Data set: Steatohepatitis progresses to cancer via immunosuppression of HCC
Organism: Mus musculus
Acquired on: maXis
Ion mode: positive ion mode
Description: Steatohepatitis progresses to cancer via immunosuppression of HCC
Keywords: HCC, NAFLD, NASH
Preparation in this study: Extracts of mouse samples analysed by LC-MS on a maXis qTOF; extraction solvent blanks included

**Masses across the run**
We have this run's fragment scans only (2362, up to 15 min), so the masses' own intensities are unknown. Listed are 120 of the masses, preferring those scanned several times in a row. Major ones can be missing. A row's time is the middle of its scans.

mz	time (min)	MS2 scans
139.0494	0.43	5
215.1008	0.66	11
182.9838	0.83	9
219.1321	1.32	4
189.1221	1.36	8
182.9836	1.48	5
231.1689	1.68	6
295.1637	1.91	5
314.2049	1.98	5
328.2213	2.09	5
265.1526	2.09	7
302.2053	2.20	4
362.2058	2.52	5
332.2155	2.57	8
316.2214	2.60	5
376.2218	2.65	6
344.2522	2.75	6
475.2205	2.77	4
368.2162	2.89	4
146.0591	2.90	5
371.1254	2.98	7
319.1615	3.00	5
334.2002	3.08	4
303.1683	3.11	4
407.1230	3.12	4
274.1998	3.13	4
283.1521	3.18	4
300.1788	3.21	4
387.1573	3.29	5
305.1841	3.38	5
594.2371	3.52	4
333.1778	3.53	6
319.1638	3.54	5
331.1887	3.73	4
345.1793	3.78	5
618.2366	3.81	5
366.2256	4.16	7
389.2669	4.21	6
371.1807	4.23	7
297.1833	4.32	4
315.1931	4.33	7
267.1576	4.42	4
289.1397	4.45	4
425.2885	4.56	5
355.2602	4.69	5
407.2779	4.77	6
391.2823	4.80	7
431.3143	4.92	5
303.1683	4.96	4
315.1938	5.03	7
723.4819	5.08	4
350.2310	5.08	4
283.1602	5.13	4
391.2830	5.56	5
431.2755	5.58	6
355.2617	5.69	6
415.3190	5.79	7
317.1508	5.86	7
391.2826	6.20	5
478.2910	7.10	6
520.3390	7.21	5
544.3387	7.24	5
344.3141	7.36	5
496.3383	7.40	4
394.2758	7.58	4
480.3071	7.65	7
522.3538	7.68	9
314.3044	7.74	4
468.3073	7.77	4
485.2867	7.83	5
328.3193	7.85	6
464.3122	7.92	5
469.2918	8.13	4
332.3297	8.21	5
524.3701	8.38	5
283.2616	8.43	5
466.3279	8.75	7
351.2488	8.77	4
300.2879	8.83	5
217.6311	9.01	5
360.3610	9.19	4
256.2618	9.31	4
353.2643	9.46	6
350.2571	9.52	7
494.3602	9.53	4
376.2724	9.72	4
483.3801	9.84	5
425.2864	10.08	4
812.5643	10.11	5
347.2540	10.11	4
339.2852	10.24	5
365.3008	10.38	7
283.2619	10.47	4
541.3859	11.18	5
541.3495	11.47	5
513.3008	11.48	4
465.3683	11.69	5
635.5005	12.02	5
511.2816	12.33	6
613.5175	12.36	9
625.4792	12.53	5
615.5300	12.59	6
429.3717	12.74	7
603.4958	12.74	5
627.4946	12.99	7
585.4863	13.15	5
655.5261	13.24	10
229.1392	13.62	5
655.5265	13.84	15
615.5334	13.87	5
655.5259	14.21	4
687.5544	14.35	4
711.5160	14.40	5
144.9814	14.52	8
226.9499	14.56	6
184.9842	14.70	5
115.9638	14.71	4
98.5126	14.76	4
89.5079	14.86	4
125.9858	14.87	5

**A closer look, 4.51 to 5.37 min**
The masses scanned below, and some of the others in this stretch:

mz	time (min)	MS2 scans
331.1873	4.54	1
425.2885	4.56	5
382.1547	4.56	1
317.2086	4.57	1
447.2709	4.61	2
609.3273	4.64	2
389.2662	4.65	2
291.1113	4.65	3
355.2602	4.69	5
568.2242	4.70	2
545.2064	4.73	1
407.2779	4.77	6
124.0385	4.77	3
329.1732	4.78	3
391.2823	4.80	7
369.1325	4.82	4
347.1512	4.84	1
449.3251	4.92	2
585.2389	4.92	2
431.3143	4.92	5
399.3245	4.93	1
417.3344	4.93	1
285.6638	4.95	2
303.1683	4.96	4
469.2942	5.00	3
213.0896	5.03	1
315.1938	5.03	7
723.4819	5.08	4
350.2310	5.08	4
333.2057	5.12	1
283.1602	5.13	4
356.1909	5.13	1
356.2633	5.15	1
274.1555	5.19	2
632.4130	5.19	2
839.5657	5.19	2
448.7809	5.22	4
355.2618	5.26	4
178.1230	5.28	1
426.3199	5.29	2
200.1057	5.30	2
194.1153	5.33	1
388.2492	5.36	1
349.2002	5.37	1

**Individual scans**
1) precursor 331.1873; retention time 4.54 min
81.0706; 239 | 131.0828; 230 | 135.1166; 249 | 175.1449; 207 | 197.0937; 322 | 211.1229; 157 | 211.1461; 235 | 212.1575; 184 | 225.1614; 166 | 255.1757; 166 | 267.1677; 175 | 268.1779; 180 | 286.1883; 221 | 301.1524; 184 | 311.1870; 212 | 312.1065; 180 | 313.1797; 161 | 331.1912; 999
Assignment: Ion formula probably C20H27O4+. A better scan would help confirm this. Much of the strong signal is not assigned to this ion.

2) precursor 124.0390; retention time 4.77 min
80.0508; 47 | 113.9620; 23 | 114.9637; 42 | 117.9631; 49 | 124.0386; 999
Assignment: Composition C6H6NO2+; not identified further. A better scan would help confirm this.

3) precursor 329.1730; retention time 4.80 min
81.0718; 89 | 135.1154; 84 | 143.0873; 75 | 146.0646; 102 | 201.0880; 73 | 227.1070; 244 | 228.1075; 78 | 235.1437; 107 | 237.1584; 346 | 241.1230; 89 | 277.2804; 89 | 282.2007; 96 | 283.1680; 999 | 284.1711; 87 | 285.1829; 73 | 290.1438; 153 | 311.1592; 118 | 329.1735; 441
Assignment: Ion formula probably C20H25O4+.
Peak assignments: 329.1735 C20H25O4+ precursor; 285.1829 C19H25O2+; 283.1680 C19H23O2+; 241.1230 C16H17O2+; 227.1070 C15H15O2+; 135.1154 C10H15+

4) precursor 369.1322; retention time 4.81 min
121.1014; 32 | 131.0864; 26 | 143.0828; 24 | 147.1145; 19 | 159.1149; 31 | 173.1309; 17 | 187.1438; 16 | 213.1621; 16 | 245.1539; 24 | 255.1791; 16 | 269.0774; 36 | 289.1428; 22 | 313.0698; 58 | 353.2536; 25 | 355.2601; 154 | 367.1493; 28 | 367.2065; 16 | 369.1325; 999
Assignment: Neutral losses: C4H8 to 313.0698. Low-mass fragments fit 121.1014 C9H13+. No confident formula. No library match.

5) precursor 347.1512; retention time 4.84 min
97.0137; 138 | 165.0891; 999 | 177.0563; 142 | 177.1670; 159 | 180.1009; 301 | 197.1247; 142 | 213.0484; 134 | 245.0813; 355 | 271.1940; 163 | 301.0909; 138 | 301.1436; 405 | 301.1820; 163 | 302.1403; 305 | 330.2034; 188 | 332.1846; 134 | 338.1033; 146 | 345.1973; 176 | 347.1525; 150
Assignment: Ion formula probably C16H27O6S+. A better scan would help confirm this. Much of the strong signal is not assigned to this ion.

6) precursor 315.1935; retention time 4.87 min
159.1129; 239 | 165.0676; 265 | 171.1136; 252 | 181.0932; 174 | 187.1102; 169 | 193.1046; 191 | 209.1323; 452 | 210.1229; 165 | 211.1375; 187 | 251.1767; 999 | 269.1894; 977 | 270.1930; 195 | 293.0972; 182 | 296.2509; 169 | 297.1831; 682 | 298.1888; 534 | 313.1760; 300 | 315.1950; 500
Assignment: Ion formula probably C20H27O3+. Much of the strong signal is not assigned to this ion.

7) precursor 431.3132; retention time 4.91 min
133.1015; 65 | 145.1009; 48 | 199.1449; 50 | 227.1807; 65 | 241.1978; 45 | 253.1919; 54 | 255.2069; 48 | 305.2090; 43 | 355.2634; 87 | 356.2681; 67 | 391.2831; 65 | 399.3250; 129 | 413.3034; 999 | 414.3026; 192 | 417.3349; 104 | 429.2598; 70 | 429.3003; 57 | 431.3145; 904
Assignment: Ion formula probably C27H43O4+.
Peak assignments: 431.3145 C27H43O4+ precursor; 413.3034 C27H41O3+; 391.2831 C24H39O4+; 355.2634 C24H35O2+; 305.2090 C19H29O3+; 227.1807 C17H23+; 145.1009 C11H13+; 133.1015 C10H13+

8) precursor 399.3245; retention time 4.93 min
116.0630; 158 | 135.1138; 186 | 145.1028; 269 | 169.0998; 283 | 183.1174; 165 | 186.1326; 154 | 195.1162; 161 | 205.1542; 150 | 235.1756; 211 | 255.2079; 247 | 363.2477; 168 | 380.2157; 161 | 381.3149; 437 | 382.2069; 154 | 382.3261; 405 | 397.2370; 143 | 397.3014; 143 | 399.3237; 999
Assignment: Ion formula probably C27H43O2+. Much of the strong signal is not assigned to this ion.

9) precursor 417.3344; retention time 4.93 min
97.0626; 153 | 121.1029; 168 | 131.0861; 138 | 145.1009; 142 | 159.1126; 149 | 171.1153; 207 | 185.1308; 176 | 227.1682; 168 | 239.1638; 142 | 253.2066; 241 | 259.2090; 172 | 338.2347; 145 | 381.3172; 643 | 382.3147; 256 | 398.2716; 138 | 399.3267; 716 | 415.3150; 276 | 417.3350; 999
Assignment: Ion formula probably C27H45O3+.

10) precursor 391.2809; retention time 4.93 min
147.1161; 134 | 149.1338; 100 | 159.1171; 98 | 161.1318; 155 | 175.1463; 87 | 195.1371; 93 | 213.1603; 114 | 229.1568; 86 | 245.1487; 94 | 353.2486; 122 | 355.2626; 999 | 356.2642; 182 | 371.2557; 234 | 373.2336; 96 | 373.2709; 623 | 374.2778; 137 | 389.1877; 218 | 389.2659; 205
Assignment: Ion formula probably C24H39O4+. Likely class: Steroids and steroid derivatives.
Peak assignments: 373.2709 C24H37O3+; 355.2626 C24H35O2+; 229.1568 C16H21O+; 195.1371 C12H19O2+; 175.1463 C13H19+; 161.1318 C12H17+; 159.1171 C12H15+; 149.1338 C11H17+; 147.1161 C11H15+

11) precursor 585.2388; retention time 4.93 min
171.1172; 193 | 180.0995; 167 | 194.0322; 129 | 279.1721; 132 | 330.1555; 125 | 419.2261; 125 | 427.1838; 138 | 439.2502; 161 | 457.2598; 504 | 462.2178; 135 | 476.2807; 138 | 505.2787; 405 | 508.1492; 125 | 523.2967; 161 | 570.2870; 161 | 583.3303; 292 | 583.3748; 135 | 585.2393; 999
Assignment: Low-mass fragments fit 171.1172 C13H15+. No confident formula. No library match.

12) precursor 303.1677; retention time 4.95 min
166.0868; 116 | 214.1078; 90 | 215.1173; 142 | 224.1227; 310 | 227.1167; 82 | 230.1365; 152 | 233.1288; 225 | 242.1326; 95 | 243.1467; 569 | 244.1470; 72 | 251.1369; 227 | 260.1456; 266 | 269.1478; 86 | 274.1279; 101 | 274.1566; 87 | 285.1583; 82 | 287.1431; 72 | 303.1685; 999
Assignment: Ion C17H23N2O3+, likely [M+H]+ of C17H22N2O3; structure open. A better scan would help confirm this.
Peak assignments: 303.1685 C17H23N2O3+ precursor; 285.1583 C17H21N2O2+; 251.1369 C13H19N2O3+; 243.1467 C15H19N2O+; 233.1288 C13H17N2O2+; 227.1167 C14H15N2O+; 215.1173 C13H15N2O+; 166.0868 C9H12NO2+

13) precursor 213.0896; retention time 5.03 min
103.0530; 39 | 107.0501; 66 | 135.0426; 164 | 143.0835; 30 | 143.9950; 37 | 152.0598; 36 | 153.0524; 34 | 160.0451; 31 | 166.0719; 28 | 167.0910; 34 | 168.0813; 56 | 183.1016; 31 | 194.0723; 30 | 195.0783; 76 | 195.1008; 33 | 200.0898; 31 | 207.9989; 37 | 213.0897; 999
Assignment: Ion formula probably C14H13O2+.

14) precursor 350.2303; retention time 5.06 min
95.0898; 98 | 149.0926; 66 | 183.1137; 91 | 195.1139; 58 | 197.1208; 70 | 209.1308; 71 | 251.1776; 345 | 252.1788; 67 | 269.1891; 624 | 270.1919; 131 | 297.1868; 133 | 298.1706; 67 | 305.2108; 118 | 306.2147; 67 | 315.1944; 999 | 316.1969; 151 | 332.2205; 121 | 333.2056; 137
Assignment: Tentatively CC(C)(O)c1ccc2c(c1)C(O)CC1C(C)(C(=O)O)CCCC21C or a related isomer (C20H28O4, [M+NH4]+).
Peak assignments: 333.2056 C20H29O4+; 332.2205 C20H30NO3+; 315.1944 C20H27O3+; 305.2108 C19H29O3+; 297.1868 C20H25O2+; 269.1891 C19H25O+; 251.1776 C19H23+
Chance of each structure for C20H28O4 [M+NH4]+: CC(C)(O)c1ccc2c(c1)C(O)CC1C(C)(C(=O)O)CCCC21C: 26%; CC(CO)c1ccc2c(c1)C(O)CC1C(C)(C(=O)O)CCCC21C: 12%; 1beta,7beta-Dihydroxydehydroabietic acid, CC(C)c1ccc2c(c1)C(O)CC1C(C)(C(=O)O)CCC(O)C21C: 5%; CC(C)(O)c1ccc2c(c1)CCC1C(C)(C(=O)O)CCC(O)C21C: 3%; CC(O)(CO)c1ccc2c(c1)CCC1C(C)(C(=O)O)CCCC21C: 3%; not listed: 51%

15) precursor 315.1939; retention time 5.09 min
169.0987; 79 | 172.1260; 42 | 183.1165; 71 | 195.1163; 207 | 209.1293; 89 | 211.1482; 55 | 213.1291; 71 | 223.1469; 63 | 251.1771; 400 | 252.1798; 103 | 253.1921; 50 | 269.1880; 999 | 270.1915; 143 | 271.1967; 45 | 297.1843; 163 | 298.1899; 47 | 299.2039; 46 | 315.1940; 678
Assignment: Comes out with scan 14, and the two masses fit one molecule, C20H28O4, as [M+NH4]+ there and [M+H-H2O]+ here. So this ion is probably C20H27O3+.
Peak assignments: 315.1940 C20H27O3+ precursor; 297.1843 C20H25O2+; 269.1880 C19H25O+; 253.1921 C19H25+; 251.1771 C19H23+; 223.1469 C17H19+; 213.1291 C15H17O+; 211.1482 C16H19+; 195.1163 C15H15+; 183.1165 C14H15+

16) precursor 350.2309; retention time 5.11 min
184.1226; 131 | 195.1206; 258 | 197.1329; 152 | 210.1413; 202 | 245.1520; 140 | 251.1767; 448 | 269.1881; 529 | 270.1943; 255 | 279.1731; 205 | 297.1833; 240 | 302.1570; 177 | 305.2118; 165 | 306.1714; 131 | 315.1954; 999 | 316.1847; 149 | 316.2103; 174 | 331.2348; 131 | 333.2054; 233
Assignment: Composition C20H32NO4+; not identified further.
Peak assignments: 333.2054 C20H29O4+; 315.1954 C20H27O3+; 306.1714 C17H24NO4+; 305.2118 C19H29O3+; 297.1833 C20H25O2+; 279.1731 C20H23O+; 269.1881 C19H25O+; 251.1767 C19H23+; 245.1520 C16H21O2+

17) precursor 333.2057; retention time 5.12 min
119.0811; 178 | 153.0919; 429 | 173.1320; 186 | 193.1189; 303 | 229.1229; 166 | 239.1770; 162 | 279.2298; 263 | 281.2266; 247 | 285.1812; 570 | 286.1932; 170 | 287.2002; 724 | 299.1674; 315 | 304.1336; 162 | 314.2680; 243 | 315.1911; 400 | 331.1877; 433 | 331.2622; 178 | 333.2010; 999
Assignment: Comes out with scan 14, and the two masses fit one molecule, C20H28O4, as [M+NH4]+ there and [M+H]+ here. Without that clue: Neutral losses: CH2O2 to 287.2002. No confident formula. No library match.

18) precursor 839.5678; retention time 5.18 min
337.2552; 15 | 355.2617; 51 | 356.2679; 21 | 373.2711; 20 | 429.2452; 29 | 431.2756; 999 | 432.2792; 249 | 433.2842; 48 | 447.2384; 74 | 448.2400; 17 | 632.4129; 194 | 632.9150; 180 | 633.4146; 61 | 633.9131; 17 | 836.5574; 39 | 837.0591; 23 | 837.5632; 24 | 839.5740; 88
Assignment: Composition C48H80NaO10+; not identified further. Likely class: Steroids and steroid derivatives.

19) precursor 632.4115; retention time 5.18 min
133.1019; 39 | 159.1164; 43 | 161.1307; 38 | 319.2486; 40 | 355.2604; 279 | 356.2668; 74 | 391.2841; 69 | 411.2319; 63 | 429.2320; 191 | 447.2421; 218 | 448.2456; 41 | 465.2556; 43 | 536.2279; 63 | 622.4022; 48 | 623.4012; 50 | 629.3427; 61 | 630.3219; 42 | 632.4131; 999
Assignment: Ion formula probably C36H58NO8+. A better scan would help confirm this.
Peak assignments: 632.4131 C36H58NO8+ precursor; 447.2421 C25H35O7+; 391.2841 C24H39O4+; 355.2604 C24H35O2+; 319.2486 C17H35O5+; 161.1307 C12H17+; 159.1164 C12H15+; 133.1019 C10H13+

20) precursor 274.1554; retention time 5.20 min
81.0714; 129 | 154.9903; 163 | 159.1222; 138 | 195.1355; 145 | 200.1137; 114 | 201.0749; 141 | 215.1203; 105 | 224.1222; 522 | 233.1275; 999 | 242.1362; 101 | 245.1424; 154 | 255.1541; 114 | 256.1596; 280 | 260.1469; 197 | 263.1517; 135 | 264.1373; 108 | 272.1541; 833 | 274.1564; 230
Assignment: Low-mass fragments fit 81.0714 C6H9+. No confident formula. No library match.

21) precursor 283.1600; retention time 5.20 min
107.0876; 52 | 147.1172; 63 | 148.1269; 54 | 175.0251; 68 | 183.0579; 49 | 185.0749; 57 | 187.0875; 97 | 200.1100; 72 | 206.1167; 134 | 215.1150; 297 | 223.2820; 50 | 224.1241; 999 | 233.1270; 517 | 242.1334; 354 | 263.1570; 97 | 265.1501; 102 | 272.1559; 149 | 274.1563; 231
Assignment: Ion formula probably C12H24N2NaO4+. A better scan would help confirm this.
Peak assignments: 265.1501 C12H22N2NaO3+; 224.1241 C10H19NNaO3+; 147.1172 C11H15+

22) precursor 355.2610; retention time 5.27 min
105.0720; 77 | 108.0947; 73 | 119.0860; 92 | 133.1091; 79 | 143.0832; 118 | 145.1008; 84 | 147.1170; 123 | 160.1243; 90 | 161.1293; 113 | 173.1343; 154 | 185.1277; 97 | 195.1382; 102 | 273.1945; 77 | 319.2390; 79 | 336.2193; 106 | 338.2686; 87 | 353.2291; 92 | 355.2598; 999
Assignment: Composition C24H35O2+; not identified further. A better scan would help confirm this.

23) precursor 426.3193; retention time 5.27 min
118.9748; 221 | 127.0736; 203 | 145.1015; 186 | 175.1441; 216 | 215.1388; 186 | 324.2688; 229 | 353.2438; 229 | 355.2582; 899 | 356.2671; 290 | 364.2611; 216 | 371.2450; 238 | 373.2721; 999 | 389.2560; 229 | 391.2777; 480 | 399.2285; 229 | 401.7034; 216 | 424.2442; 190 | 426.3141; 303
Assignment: Composition C24H44NO5+; not identified further. A better scan would help confirm this. Much of the strong signal is not assigned to this ion.

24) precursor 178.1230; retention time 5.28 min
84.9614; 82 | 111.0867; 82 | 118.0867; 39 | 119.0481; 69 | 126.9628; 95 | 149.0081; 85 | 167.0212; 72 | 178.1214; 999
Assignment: Composition C11H16NO+; not identified further. A better scan would help confirm this.

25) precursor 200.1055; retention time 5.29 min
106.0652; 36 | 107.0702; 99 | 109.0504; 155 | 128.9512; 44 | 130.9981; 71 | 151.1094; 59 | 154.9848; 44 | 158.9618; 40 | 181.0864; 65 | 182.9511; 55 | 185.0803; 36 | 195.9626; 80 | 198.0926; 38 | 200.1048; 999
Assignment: Composition C13H14NO+; not identified further. A better scan would help confirm this.

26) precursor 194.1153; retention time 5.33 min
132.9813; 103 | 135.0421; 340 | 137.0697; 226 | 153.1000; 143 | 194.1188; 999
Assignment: Ion formula probably C11H16NO2+. A better scan would help confirm this.

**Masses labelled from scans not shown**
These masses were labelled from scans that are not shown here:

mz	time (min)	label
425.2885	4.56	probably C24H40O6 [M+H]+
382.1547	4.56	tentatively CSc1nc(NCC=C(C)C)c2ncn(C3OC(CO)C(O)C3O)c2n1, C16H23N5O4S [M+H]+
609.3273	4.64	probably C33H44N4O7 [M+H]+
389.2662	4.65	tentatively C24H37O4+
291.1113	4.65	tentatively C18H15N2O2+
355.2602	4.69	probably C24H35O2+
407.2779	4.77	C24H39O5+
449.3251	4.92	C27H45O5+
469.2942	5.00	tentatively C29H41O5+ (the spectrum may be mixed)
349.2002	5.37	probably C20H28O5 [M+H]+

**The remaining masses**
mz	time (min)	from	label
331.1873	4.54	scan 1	tentatively C20H27O4+ (the spectrum may be mixed)
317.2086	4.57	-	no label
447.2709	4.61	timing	probably [M+Na]+ of the molecule that gives 425.2885 (C24H40O6)
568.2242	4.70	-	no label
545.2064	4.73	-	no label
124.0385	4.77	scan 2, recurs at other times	probably C6H6NO2+ (perhaps background, or a peak's tail)
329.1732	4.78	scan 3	tentatively C20H25O4+
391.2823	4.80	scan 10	tentatively C24H39O4+
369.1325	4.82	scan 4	no label
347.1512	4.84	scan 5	tentatively C16H27O6S+ (the spectrum may be mixed)
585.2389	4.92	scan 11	no label
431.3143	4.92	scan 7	tentatively C27H43O4+
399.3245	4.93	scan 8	tentatively C27H43O2+ (the spectrum may be mixed)
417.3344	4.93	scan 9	tentatively C27H45O3+
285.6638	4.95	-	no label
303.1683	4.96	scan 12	probably C17H22N2O3 [M+H]+
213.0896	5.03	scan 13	tentatively C14H13O2+
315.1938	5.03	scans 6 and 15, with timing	probably [M+H-H2O]+ of the molecule that gives 350.2310 (C20H28O4)
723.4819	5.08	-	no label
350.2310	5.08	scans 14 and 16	tentatively CC(C)(O)c1ccc2c(c1)C(O)CC1C(C)(C(=O)O)CCCC21C or an isomer, C20H28O4 [M+NH4]+
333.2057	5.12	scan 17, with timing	probably [M+H]+ of the molecule that gives 350.2310 (C20H28O4)
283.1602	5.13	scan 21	tentatively C12H24N2NaO4+
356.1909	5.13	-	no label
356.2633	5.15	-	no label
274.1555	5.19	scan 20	no label
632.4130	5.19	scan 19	tentatively C36H58NO8+
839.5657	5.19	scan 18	C48H80NaO10+
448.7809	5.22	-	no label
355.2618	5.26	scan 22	probably C24H35O2+
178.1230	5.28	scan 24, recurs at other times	probably C11H16NO+ (perhaps background, or a peak's tail)
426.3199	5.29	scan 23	probably C24H44NO5+ (the spectrum may be mixed)
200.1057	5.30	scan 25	probably C13H14NO+
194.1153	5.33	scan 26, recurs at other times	tentatively C11H16NO2+ (perhaps background, or a peak's tail)
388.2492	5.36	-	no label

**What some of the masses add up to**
- At 4.56 min, 2 masses probably come from one molecule, C24H40O6: 425.2885 [M+H]+ and 447.2709 [M+Na]+.
- At 5.08 min, 3 masses probably come from one molecule, tentatively CC(C)(O)c1ccc2c(c1)C(O)CC1C(C)(C(=O)O)CCCC21C or an isomer (C20H28O4): 350.2310 [M+NH4]+, 333.2057 [M+H]+ and 315.1938 [M+H-H2O]+.